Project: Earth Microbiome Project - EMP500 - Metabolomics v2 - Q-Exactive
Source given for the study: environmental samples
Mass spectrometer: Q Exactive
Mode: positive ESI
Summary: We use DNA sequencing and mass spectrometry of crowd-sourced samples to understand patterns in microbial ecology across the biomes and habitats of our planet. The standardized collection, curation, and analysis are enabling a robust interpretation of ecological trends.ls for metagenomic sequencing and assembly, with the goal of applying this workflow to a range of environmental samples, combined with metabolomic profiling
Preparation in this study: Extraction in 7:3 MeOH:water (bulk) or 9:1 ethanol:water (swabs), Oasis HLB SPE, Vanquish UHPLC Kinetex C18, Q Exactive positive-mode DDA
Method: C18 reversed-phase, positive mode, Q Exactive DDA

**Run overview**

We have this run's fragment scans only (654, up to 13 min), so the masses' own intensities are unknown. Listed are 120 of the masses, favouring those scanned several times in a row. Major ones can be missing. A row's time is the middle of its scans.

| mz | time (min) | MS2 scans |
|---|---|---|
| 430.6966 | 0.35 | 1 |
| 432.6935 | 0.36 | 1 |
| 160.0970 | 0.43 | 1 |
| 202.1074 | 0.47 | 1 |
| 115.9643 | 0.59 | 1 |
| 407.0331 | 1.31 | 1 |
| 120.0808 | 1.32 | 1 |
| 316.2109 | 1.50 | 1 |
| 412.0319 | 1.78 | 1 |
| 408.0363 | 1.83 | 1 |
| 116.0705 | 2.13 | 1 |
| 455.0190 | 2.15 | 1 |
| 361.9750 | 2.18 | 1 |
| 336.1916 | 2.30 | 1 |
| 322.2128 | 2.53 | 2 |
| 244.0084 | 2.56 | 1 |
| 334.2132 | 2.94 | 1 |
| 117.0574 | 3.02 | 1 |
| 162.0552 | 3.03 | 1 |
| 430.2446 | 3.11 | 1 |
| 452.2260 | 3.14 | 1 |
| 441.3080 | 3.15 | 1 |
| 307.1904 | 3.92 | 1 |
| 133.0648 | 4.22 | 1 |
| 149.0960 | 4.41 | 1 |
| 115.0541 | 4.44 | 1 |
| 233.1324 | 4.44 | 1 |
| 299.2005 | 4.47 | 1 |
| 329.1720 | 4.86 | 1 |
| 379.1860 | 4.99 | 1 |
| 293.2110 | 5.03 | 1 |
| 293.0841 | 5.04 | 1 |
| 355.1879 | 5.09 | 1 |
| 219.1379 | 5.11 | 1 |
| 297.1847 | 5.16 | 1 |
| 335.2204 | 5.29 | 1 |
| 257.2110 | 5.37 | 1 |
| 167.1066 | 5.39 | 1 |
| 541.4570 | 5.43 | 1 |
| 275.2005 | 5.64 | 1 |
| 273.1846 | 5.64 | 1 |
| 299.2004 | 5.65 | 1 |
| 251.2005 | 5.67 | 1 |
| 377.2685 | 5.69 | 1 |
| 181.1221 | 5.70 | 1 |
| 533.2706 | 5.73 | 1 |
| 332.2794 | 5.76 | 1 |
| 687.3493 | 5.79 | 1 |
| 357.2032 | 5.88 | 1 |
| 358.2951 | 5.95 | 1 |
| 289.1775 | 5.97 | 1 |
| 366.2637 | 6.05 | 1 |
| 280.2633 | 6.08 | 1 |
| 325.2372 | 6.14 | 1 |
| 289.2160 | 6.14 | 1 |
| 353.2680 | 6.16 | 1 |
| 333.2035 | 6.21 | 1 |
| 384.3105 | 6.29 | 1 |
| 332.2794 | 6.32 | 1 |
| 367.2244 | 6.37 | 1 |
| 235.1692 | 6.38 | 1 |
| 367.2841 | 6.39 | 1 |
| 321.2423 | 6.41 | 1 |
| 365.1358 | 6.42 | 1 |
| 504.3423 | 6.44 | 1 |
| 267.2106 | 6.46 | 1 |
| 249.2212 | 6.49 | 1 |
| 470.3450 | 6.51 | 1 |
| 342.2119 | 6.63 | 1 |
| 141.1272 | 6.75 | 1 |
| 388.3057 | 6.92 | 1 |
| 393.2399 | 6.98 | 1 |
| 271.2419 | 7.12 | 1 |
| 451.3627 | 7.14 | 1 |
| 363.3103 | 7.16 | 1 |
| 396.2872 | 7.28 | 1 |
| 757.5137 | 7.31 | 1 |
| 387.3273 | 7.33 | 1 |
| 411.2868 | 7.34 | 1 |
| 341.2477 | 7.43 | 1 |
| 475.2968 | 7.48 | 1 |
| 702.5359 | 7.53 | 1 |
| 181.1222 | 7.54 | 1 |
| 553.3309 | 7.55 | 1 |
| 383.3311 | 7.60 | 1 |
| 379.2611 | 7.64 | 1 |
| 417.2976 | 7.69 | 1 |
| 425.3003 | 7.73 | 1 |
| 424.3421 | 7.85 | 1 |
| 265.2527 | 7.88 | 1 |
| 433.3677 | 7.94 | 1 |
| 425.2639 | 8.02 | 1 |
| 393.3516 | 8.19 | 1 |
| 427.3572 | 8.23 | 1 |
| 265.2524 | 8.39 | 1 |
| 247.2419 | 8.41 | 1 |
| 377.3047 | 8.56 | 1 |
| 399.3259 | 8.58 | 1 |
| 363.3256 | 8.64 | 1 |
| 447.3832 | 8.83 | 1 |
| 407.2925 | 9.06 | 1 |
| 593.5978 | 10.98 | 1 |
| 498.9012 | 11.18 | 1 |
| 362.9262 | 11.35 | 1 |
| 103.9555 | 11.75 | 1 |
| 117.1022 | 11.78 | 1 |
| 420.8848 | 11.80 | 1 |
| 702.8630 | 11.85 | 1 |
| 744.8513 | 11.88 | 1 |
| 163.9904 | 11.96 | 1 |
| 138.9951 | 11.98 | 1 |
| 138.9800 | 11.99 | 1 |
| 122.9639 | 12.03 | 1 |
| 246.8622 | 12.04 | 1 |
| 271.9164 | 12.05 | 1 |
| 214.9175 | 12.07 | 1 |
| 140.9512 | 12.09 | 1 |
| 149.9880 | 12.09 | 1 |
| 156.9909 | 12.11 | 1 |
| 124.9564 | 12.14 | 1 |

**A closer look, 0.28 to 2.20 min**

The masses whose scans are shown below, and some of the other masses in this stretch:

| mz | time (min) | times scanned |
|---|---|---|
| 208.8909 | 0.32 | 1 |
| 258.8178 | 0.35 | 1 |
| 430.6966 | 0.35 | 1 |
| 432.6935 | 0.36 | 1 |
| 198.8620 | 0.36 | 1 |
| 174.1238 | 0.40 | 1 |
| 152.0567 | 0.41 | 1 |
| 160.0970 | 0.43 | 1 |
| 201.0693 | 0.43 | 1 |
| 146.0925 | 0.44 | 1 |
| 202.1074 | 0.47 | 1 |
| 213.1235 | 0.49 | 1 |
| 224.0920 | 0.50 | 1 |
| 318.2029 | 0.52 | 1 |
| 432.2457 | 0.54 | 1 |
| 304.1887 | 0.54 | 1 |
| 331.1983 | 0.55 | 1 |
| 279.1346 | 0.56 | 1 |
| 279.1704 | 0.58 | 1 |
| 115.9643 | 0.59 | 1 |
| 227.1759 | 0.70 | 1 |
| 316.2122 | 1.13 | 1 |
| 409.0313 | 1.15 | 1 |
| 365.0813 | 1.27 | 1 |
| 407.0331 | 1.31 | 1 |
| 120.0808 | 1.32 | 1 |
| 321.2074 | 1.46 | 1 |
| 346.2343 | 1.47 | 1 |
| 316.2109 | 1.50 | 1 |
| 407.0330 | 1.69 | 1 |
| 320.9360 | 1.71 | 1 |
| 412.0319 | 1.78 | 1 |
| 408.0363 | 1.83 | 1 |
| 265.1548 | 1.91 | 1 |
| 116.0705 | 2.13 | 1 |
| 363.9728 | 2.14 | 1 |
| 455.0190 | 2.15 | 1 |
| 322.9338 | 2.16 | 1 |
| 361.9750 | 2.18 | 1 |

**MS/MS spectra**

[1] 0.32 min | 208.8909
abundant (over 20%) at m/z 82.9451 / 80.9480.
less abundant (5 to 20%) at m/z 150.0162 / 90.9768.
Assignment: Likely inorganic or metal-containing ion. Confidence 0.80.

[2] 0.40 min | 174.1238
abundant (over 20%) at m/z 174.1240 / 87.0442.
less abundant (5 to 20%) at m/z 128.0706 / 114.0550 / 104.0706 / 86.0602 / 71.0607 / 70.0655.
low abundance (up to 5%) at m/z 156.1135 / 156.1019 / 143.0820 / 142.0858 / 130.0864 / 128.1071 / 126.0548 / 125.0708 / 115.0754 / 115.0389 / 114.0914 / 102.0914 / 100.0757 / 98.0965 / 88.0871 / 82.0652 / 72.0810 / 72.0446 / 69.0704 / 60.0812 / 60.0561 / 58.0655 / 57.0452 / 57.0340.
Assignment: Likely formula C7H15N3O2 ([M+H]+, ion C7H16N3O2+). Confidence 0.92. Likely class: Carboxylic acids and derivatives.
Ranked candidates for C7H15N3O2 [M+H]+: CN=C(NC)NCCCC(=O)O (in silico): 22% | none of these: 78%
Peaks: m/z 57.0452 C2H5N2+ | m/z 58.0655 C3H8N+ | m/z 60.0812 C3H10N+ | m/z 70.0655 C4H8N+ | m/z 71.0607 C3H7N2+ | m/z 72.0446 C3H6NO+ | m/z 72.0810 C4H10N+ | m/z 86.0602 C4H8NO+ | m/z 87.0442 C4H7O2+ | m/z 88.0871 C3H10N3+ | m/z 98.0965 C6H12N+ | m/z 100.0757 C5H10NO+ | m/z 102.0914 C5H12NO+ | m/z 104.0706 C4H10NO2+ | m/z 114.0550 C5H8NO2+ | m/z 114.0914 C6H12NO+ | m/z 115.0754 C6H11O2+ | m/z 128.0706 C6H10NO2+ | m/z 130.0864 C6H12NO2+ | m/z 143.0820 C6H11N2O2+ | m/z 156.1135 C7H14N3O+ | m/z 174.1240 C7H16N3O2+ (precursor)

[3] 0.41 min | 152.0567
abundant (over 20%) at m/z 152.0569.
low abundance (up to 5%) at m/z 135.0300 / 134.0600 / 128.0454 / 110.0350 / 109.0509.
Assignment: Composition C5H6N5O+; not identified further. Confidence 1.00. Likely class: Imidazopyrimidines.
Peaks: m/z 109.0509 C4H5N4+ | m/z 110.0350 C4H4N3O+ | m/z 135.0300 C5H3N4O+ | m/z 152.0569 C5H6N5O+ (precursor)

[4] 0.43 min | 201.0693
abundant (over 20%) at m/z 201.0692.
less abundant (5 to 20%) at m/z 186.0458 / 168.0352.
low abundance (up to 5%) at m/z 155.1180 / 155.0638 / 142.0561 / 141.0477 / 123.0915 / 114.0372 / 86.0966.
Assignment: Likely formula C8H12N2O2S ([M+H]+, ion C8H13N2O2S+). Confidence 0.94.
Peaks: m/z 86.0966 C5H12N+ | m/z 123.0915 C7H11N2+ | m/z 141.0477 C6H9N2S+ | m/z 155.0638 C7H11N2S+ | m/z 168.0352 C7H8N2OS+• | m/z 186.0458 C7H10N2O2S+• | m/z 201.0692 C8H13N2O2S+ (precursor)

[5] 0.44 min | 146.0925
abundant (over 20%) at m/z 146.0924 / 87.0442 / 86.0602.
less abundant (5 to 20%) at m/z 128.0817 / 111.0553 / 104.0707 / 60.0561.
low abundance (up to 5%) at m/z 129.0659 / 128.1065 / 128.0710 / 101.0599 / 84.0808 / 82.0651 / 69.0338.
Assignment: C5H11N3O2, seen as [M+H]+. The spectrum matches 4-guanidinobutanoic acid, N=C(N)NCCCC(=O)O (MSI level 2).
Peaks: m/z 69.0338 C4H5O+ | m/z 86.0602 C4H8NO+ | m/z 87.0442 C4H7O2+ from *CCCC(=O)O | m/z 104.0707 C4H10NO2+ | m/z 111.0553 C5H7N2O+ | m/z 128.0817 C5H10N3O+ | m/z 129.0659 C5H9N2O2+ | m/z 146.0924 C5H12N3O2+ (precursor)

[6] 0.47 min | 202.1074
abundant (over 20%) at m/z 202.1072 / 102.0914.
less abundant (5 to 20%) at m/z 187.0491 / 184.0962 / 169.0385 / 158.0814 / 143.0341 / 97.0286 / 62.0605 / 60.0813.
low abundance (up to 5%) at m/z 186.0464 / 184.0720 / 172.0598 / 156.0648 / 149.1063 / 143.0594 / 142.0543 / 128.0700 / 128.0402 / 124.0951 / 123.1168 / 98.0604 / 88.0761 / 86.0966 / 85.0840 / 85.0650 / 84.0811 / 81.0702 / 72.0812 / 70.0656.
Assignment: Composition C9H16NO4+; not identified further. Confidence 0.94.
Peaks: m/z 60.0813 C3H10N+ | m/z 62.0605 C2H8NO+ | m/z 70.0656 C4H8N+ | m/z 72.0812 C4H10N+ | m/z 84.0811 C5H10N+ | m/z 85.0650 C5H9O+ | m/z 86.0966 C5H12N+ | m/z 88.0761 C4H10NO+ | m/z 97.0286 C5H5O2+ | m/z 98.0604 C5H8NO+ | m/z 102.0914 C5H12NO+ | m/z 128.0700 C6H10NO2+ | m/z 143.0341 C6H7O4+ | m/z 156.0648 C7H10NO3+ | m/z 158.0814 C7H12NO3+ | m/z 172.0598 C7H10NO4+ | m/z 184.0962 C9H14NO3+ | m/z 202.1072 C9H16NO4+ (precursor)

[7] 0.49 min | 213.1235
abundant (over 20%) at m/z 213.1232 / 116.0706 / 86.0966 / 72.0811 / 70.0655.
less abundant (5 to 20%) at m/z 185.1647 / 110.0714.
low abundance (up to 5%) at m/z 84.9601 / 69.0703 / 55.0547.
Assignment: Likely formula C10H16N2O3 ([M+H]+, ion C10H17N2O3+). Confidence 0.96. Likely class: Carboxylic acids and derivatives.
Ranked candidates for C10H16N2O3 [M+H]+: Pro-Pro, O=C(O)C1CCCN1C(=O)C1CCCN1: 32% | none of these: 68%
Peaks: m/z 70.0655 C4H8N+ | m/z 72.0811 C4H10N+ | m/z 86.0966 C5H12N+ | m/z 116.0706 C5H10NO2+ | m/z 213.1232 C10H17N2O3+ (precursor)

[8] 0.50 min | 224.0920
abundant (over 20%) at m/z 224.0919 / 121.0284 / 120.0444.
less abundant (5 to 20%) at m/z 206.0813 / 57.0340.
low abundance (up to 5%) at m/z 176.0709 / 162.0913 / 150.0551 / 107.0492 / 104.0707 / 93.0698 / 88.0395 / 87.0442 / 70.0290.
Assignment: Likely formula C11H13NO4 ([M+H]+, ion C11H14NO4+). Confidence 0.88.
Ranked candidates: 2-[4,4-bis(hydroxymethyl)-5H-1,3-oxazol-2-yl]phenol, OCC1(CO)COC(c2ccccc2O)=N1 as [M+H]+: 43% | O=C(NC(CO)(CO)CO)c1ccccc1O as [M+H-H2O]+: 8% | none of these: 49%
Peaks: m/z 57.0340 C3H5O+ | m/z 120.0444 C7H6NO+ | m/z 121.0284 C7H5O2+ | m/z 150.0551 C8H8NO2+ | m/z 176.0709 C10H10NO2+ | m/z 206.0813 C11H12NO3+ | m/z 224.0919 C11H14NO4+ (precursor)

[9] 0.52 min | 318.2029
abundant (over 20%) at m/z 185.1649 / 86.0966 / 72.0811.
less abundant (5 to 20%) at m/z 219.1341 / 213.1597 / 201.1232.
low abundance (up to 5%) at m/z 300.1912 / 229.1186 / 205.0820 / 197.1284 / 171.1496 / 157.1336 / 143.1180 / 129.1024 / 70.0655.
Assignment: Likely formula C14H27N3O5 ([M+H]+, ion C14H28N3O5+). Confidence 0.99. Likely class: Polypeptides.
Ranked candidates for C14H27N3O5 [M+H]+: Val-Ile-Ser, CCC(C)C(NC(=O)C(N)C(C)C)C(=O)NC(CO)C(=O)O: 13% | Val-Leu-Ser, CC(C)CC(NC(=O)C(N)C(C)C)C(=O)NC(CO)C(=O)O: 6% | Ile-Val-Ser, CCC(C)C(N)C(=O)NC(C(=O)NC(CO)C(=O)O)C(C)C: 6% | Leu-Val-Ser, CC(C)CC(N)C(=O)NC(C(=O)NC(CO)C(=O)O)C(C)C: 3% | none of these: 72%
Peaks: m/z 72.0811 C4H10N+ | m/z 86.0966 C5H12N+ | m/z 185.1649 C10H21N2O+ | m/z 197.1284 C10H17N2O2+ | m/z 201.1232 C9H17N2O3+ | m/z 213.1597 C11H21N2O2+ | m/z 219.1341 C9H19N2O4+

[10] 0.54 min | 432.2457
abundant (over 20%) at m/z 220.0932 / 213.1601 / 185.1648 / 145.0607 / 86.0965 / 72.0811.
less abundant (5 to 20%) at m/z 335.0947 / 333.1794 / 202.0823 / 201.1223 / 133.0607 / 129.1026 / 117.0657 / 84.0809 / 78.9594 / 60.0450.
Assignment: Likely formula C18H33N5O7 ([M+H]+, ion C18H34N5O7+). Confidence 0.96. Likely class: Polypeptides.
Peaks: m/z 60.0450 C2H6NO+ | m/z 72.0811 C4H10N+ | m/z 84.0809 C5H10N+ | m/z 86.0965 C5H12N+ | m/z 117.0657 C4H9N2O2+ | m/z 129.1026 C6H13N2O+ | m/z 133.0607 C4H9N2O3+ | m/z 145.0607 C5H9N2O3+ | m/z 185.1648 C10H21N2O+ | m/z 202.0823 C7H12N3O4+ | m/z 213.1601 C11H21N2O2+ | m/z 220.0932 C7H14N3O5+

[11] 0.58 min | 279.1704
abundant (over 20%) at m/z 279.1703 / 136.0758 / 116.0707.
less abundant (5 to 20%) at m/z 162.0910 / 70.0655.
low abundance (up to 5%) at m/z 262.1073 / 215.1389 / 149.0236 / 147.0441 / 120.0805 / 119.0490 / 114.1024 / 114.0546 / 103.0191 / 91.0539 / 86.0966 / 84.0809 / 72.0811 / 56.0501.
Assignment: Best ion formula, uncertain: C15H23N2O3+. Another ion of the same compound would help confirm this. Confidence 0.73.
Peaks: m/z 70.0655 C4H8N+ | m/z 84.0809 C5H10N+ | m/z 114.0546 C5H8NO2+ | m/z 116.0707 C5H10NO2+ | m/z 119.0490 C8H7O+ | m/z 136.0758 C8H10NO+ | m/z 149.0236 C8H5O3+ | m/z 162.0910 C10H12NO+ | m/z 279.1703 C15H23N2O3+ (precursor)

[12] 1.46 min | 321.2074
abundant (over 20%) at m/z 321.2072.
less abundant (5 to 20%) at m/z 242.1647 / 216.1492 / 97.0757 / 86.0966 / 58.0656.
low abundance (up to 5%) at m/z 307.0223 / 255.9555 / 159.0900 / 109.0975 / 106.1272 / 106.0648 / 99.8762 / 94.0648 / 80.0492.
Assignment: Best ion formula, uncertain: C20H25N4+. Confidence 0.76.
Peaks: m/z 58.0656 C3H8N+ | m/z 80.0492 C5H6N+ | m/z 86.0966 C5H12N+ | m/z 94.0648 C6H8N+ | m/z 97.0757 C5H9N2+ | m/z 106.0648 C7H8N+ | m/z 216.1492 C13H18N3+ | m/z 242.1647 C15H20N3+ | m/z 321.2072 C20H25N4+ (precursor)

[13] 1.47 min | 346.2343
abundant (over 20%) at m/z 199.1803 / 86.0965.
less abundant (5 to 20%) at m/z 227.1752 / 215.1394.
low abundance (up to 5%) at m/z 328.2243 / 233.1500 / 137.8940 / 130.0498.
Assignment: Likely formula C16H31N3O5 ([M+H]+, ion C16H32N3O5+). Confidence 1.00. Likely class: Polypeptides.
Peaks: m/z 86.0965 C5H12N+ | m/z 199.1803 C11H23N2O+ | m/z 215.1394 C10H19N2O3+ | m/z 227.1752 C12H23N2O2+ | m/z 233.1500 C10H21N2O4+

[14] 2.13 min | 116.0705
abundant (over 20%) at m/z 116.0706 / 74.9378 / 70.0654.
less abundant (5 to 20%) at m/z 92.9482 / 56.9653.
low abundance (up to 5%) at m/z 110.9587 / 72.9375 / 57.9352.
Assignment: C5H9NO2, seen as [M+H]+; assigned to Proline, O=C(O)C1CCCN1. Confidence 0.96. Likely class: Carboxylic acids and derivatives.
Ranked candidates for C5H9NO2 [M+H]+: Proline, O=C(O)C1CCCN1: 96% | none of these: 4%
Peaks: m/z 70.0654 C4H8N+ pyrrolinium (proline/pyrrolidine immonium) | m/z 116.0706 C5H10NO2+ (precursor)

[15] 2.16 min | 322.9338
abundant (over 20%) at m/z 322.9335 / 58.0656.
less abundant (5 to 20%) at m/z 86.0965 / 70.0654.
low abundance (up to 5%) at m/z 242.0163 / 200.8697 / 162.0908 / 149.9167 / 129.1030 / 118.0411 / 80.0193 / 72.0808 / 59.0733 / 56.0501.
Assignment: Small ions: 86.0965 C5H12N+, 70.0654 C4H8N+, 58.0656 C3H8N+. Possible markers: 86.0965 (leucine or isoleucine immonium).

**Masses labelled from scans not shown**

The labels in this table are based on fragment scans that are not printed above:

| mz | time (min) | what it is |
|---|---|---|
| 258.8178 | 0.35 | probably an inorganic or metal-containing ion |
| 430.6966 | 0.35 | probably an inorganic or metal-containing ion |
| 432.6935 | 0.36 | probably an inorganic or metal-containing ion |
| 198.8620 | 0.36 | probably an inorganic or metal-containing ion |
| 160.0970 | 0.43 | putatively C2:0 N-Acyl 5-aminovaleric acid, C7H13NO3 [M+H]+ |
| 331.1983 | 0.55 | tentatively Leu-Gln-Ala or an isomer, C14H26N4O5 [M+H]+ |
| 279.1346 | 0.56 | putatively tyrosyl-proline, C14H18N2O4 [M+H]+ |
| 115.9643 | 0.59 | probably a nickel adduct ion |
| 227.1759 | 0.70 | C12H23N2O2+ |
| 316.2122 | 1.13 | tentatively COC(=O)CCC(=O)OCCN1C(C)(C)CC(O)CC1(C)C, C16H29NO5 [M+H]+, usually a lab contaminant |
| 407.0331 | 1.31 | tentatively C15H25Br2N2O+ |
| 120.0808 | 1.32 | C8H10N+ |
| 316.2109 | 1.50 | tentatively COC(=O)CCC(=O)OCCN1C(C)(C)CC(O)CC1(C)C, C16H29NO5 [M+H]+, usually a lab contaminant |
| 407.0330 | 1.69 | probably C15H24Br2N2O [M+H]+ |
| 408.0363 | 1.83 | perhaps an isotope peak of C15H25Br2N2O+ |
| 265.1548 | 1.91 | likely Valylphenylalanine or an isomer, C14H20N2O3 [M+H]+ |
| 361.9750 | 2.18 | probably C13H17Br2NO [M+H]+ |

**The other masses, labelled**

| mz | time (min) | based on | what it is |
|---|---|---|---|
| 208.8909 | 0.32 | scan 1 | probably an inorganic or metal-containing ion |
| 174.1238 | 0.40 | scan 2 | probably C7H15N3O2 [M+H]+ |
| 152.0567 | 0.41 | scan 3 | C5H6N5O+ |
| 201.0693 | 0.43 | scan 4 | probably C8H12N2O2S [M+H]+ |
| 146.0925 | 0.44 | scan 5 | putatively 4-guanidinobutanoic acid, C5H11N3O2 [M+H]+ |
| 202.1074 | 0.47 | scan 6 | C9H16NO4+ |
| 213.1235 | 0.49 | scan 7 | probably C10H16N2O3 [M+H]+ |
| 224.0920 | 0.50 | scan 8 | probably C11H13NO4 [M+H]+ |
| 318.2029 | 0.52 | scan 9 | probably C14H27N3O5 [M+H]+ |
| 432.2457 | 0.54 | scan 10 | probably C18H33N5O7 [M+H]+ |
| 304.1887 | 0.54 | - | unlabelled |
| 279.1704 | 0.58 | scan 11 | tentatively C15H23N2O3+ |
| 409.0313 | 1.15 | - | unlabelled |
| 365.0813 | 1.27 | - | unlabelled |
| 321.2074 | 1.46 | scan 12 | tentatively C20H25N4+ |
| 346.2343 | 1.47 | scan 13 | probably C16H31N3O5 [M+H]+ |
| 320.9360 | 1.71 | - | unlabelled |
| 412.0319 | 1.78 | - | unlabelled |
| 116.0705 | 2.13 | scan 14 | Proline, C5H9NO2 [M+H]+ |
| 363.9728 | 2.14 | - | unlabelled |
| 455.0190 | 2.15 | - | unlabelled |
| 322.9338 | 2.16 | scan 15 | unlabelled |